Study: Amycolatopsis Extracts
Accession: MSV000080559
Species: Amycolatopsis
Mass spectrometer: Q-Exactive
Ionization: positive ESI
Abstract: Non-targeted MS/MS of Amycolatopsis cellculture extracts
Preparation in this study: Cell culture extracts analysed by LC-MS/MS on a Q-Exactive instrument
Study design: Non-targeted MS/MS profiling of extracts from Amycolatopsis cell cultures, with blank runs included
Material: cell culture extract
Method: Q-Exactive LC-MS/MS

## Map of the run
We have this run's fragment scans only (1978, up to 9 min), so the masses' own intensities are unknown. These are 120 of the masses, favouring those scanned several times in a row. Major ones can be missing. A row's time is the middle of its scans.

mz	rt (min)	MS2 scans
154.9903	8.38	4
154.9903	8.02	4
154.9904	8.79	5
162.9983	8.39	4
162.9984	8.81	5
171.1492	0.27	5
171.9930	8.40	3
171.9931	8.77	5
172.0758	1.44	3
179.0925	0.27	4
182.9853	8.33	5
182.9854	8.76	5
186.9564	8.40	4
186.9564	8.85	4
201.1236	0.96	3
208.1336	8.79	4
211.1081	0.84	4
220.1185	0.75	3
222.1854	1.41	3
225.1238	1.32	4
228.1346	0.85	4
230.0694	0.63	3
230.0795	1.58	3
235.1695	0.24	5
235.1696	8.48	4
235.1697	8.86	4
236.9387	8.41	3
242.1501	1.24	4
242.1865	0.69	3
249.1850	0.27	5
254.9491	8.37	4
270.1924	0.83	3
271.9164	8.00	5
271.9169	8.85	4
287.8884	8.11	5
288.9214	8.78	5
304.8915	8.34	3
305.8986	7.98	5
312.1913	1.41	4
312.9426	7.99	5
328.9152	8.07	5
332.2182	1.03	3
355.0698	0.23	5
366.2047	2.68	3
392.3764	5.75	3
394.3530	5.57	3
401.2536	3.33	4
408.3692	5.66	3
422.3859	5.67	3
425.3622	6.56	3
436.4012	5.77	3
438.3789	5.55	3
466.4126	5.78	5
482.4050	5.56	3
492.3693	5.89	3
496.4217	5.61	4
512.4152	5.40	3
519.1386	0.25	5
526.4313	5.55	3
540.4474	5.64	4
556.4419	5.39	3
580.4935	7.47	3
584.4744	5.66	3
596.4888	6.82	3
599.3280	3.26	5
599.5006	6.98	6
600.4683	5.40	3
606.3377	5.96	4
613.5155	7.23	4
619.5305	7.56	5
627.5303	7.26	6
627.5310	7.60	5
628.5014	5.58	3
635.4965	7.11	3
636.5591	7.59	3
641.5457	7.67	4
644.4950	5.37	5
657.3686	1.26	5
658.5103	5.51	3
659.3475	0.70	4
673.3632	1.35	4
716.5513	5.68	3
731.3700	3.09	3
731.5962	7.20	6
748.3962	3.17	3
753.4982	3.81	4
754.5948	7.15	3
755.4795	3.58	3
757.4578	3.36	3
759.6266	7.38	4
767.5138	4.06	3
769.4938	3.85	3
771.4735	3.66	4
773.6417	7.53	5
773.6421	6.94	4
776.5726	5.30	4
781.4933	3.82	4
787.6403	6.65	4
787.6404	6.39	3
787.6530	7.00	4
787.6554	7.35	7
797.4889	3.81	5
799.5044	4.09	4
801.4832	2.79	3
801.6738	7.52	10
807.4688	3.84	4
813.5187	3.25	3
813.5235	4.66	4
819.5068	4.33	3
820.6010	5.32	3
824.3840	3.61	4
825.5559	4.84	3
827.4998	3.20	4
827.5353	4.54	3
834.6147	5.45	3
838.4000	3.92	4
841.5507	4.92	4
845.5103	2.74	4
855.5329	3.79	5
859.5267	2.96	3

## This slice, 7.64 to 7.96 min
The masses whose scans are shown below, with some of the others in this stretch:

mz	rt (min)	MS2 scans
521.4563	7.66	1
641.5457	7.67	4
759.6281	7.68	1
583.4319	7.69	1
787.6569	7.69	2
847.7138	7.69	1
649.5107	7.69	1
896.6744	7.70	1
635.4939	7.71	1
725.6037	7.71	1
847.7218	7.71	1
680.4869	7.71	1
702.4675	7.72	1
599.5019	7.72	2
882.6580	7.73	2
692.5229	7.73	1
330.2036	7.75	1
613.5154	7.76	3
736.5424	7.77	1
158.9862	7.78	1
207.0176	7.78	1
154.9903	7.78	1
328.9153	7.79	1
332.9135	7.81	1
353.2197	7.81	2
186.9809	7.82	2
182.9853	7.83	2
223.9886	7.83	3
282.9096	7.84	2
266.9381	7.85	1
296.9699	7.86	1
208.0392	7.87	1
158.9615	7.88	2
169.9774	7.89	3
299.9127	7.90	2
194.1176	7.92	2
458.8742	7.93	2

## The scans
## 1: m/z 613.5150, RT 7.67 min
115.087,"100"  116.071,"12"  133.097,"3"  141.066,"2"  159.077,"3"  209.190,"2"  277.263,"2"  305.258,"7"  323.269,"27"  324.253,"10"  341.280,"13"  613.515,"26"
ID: C35H69N2O6+; most likely C35H68N2O6 as [M+H]+. No structure assigned. Estimated probability 0.99.
Ranked candidates for C35H68N2O6 [M+H]+:
- CCCCCCCCCCCCCC(O)CC(=O)OC(CCCCCCCCCCC)CC(=O)NC(CCCN)C(=O)O (in silico): 20%
- something else: 80%
Peaks:
- m/z 115.087 C5H11N2O+
- m/z 116.071 C5H10NO2+
- m/z 305.258 C19H33N2O+
- m/z 323.269 C19H35N2O2+
- m/z 324.253 C19H34NO3+
- m/z 341.280 C19H37N2O3+
- m/z 613.515 precursor

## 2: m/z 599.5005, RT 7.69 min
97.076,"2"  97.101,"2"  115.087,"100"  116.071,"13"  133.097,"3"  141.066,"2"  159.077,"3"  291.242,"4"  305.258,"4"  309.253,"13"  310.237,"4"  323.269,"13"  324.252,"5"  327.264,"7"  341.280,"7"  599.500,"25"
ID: C34H67N2O6+; most likely C34H66N2O6 as [M+H]+. No structure assigned. Estimated probability 0.86.
Peaks:
- m/z 115.087 C5H11N2O+
- m/z 116.071 C5H10NO2+
- m/z 305.258 C19H33N2O+
- m/z 309.253 C18H33N2O2+
- m/z 310.237 C18H32NO3+
- m/z 323.269 C19H35N2O2+
- m/z 324.252 C19H34NO3+
- m/z 327.264 C18H35N2O3+
- m/z 341.280 C19H37N2O3+
- m/z 599.500 precursor

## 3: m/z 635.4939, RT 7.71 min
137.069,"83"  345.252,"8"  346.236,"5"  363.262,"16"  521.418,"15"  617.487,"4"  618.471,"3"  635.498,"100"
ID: C35H68N2NaO6+; most likely C35H68N2O6 as [M+Na]+. No structure assigned. Another ion of the same compound would help confirm this. Estimated probability 0.80.
Peaks:
- m/z 137.069 C5H10N2NaO+
- m/z 345.252 C19H34N2NaO2+
- m/z 346.236 C19H33NNaO3+
- m/z 363.262 C19H36N2NaO3+
- m/z 617.487 C35H66N2NaO5+ loss of H2O
- m/z 635.498 precursor

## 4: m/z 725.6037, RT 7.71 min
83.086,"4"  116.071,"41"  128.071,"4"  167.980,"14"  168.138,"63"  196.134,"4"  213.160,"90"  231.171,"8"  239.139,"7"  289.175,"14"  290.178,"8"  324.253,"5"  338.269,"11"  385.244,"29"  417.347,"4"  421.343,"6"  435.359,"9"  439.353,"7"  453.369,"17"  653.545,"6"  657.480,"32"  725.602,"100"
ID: Small ions: 116.071 C5H10NO2+. Formula candidates: C42H81N2O7+ 0.30. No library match.

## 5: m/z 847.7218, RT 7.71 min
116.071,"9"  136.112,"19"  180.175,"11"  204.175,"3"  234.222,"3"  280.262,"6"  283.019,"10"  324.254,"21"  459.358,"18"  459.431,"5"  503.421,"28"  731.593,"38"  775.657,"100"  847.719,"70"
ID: Small ions: 136.112 C9H14N+, 116.071 C5H10NO2+. No formula scored well. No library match.

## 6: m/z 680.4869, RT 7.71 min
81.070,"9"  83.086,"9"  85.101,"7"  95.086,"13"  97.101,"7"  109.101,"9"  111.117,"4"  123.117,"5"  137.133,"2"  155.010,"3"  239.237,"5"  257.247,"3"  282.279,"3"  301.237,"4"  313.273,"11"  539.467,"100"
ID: Ion formula C35H71NO9P+; adduct and structure open. Estimated probability 0.99.
Peaks:
- m/z 81.070 C6H9+
- m/z 83.086 C6H11+
- m/z 85.101 C6H13+
- m/z 95.086 C7H11+
- m/z 97.101 C7H13+
- m/z 109.101 C8H13+
- m/z 123.117 C9H15+
- m/z 239.237 C16H31O+
- m/z 301.237 C17H33O4+
- m/z 313.273 C19H37O3+
- m/z 539.467 C33H63O5+ loss of C2H8NO4P

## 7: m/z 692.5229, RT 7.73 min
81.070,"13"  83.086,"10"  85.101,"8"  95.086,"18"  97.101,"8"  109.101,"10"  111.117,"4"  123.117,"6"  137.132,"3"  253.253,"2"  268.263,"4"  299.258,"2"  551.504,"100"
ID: [M+H]+ of PE 32:0, C37H74NO8P (rule-based lipid annotation).
Peaks:
- m/z 81.070 C6H9+
- m/z 83.086 C6H11+
- m/z 85.101 C6H13+
- m/z 95.086 C7H11+
- m/z 97.101 C7H13+
- m/z 109.101 C8H13+
- m/z 111.117 C8H15+
- m/z 123.117 C9H15+
- m/z 551.504 C35H67O4+ loss of C2H8NO4P

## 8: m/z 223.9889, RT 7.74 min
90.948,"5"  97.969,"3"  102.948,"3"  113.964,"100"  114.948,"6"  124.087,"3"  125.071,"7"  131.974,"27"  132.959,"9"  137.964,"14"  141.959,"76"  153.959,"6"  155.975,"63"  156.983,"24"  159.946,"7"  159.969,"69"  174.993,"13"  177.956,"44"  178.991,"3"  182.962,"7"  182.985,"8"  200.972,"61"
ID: Likely inorganic or metal-containing ion. Estimated probability 0.80.

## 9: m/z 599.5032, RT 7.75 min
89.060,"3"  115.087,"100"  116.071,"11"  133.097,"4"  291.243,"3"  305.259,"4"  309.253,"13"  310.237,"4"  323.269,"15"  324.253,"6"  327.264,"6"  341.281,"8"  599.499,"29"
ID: C34H67N2O6+; most likely C34H66N2O6 as [M+H]+. No structure assigned. Estimated probability 0.86. Likely class: Carboxylic acids and derivatives.
Peaks:
- m/z 115.087 C5H11N2O+
- m/z 116.071 C5H10NO2+
- m/z 305.259 C19H33N2O+
- m/z 309.253 C18H33N2O2+
- m/z 323.269 C19H35N2O2+
- m/z 324.253 C19H34NO3+
- m/z 327.264 C18H35N2O3+
- m/z 341.281 C19H37N2O3+
- m/z 599.499 precursor

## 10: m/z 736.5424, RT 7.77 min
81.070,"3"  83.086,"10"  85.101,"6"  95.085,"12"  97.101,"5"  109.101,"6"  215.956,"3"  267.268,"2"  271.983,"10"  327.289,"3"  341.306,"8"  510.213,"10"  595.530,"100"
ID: Small ions: 109.101 C8H13+, 97.101 C7H13+, 95.085 C7H11+, 85.101 C6H13+, 83.086 C6H11+. No formula scored well. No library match.

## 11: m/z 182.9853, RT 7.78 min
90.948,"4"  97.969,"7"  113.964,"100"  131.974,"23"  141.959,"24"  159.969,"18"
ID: Likely inorganic or metal-containing ion. Estimated probability 0.80.

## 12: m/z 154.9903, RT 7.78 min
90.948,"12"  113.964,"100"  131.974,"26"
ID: Likely inorganic or metal-containing ion. This scan alone may not settle the call. Estimated probability 0.76.

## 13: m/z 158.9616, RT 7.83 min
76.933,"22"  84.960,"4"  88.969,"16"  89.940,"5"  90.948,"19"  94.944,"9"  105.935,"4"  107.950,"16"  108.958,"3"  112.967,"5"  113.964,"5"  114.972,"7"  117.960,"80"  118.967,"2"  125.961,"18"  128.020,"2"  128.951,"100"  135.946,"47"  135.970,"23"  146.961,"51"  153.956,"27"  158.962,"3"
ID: Likely salt cluster ion. Estimated probability 0.80.

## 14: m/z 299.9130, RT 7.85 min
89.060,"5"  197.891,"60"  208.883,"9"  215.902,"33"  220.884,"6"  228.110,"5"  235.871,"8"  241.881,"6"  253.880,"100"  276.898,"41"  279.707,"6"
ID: Likely inorganic or metal-containing ion. Estimated probability 0.80.

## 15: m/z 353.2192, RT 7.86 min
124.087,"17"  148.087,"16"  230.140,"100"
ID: Small ions: 148.087 C8H10N3+, 124.087 C6H10N3+. No formula scored well. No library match.

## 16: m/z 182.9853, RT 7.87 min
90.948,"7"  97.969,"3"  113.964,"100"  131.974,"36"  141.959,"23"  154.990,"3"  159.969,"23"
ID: Likely inorganic or metal-containing ion. Estimated probability 0.80.

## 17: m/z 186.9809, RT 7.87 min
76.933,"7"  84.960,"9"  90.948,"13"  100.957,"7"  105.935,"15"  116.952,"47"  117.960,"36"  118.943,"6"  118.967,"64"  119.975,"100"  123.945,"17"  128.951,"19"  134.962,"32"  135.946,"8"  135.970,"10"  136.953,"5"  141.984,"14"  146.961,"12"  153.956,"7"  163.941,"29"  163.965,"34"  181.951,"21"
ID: Likely inorganic or metal-containing ion. Estimated probability 0.80.

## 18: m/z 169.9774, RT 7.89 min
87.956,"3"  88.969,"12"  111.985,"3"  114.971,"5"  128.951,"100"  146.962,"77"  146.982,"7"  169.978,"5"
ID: Likely inorganic or metal-containing ion. Estimated probability 0.80.

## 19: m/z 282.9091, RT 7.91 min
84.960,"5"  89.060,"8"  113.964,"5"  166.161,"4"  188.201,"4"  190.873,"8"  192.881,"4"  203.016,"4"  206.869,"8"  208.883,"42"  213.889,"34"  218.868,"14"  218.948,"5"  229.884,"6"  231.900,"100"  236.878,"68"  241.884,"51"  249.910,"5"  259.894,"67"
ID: Likely inorganic or metal-containing ion. Estimated probability 0.80.

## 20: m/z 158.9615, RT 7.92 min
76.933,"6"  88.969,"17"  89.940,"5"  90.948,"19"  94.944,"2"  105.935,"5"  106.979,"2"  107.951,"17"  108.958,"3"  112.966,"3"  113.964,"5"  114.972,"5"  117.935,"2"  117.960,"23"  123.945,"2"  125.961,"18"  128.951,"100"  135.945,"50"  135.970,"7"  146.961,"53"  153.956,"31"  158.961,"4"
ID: Likely salt cluster ion. Estimated probability 0.80.

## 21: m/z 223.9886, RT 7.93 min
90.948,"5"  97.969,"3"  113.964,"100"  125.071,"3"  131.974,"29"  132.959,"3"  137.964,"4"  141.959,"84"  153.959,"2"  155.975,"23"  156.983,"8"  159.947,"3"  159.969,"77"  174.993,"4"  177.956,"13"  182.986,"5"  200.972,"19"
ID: Likely inorganic or metal-containing ion. Estimated probability 0.80.

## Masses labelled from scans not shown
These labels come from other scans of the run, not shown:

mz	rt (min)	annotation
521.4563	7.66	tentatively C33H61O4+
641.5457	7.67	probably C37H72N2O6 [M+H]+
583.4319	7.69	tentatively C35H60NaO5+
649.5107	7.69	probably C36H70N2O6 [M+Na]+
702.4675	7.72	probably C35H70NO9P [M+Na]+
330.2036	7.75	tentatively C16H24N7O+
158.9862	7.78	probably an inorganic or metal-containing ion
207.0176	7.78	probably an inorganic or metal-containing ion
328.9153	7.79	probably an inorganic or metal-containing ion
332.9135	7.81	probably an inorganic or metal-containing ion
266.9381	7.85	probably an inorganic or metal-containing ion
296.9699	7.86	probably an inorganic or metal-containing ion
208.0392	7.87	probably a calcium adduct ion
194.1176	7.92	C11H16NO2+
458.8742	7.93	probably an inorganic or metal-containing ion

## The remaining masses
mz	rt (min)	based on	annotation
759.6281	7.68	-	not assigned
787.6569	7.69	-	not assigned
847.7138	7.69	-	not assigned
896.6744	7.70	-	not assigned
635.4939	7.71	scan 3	probably C35H68N2O6 [M+Na]+
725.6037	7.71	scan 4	not assigned
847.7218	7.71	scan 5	not assigned
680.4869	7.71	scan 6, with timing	probably [M+H]+ of the molecule that gives 702.4675 (C35H70NO9P)
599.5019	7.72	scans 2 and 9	probably C34H66N2O6 [M+H]+
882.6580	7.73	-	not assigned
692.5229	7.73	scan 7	PE 32:0, C37H74NO8P [M+H]+
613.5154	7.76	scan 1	probably C35H68N2O6 [M+H]+
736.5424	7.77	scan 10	not assigned
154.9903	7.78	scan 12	probably an inorganic or metal-containing ion
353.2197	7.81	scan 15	not assigned
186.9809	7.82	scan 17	probably an inorganic or metal-containing ion
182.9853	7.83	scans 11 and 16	probably an inorganic or metal-containing ion
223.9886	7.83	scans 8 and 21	probably an inorganic or metal-containing ion
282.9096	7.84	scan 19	probably an inorganic or metal-containing ion
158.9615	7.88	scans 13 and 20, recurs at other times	probably a salt cluster ion (perhaps background, or a peak's tail)
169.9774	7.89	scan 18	probably an inorganic or metal-containing ion
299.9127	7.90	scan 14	probably an inorganic or metal-containing ion

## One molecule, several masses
- At 7.72 min, 2 masses probably come from one molecule, C35H70NO9P: 702.4675 [M+Na]+ and 680.4869 [M+H]+.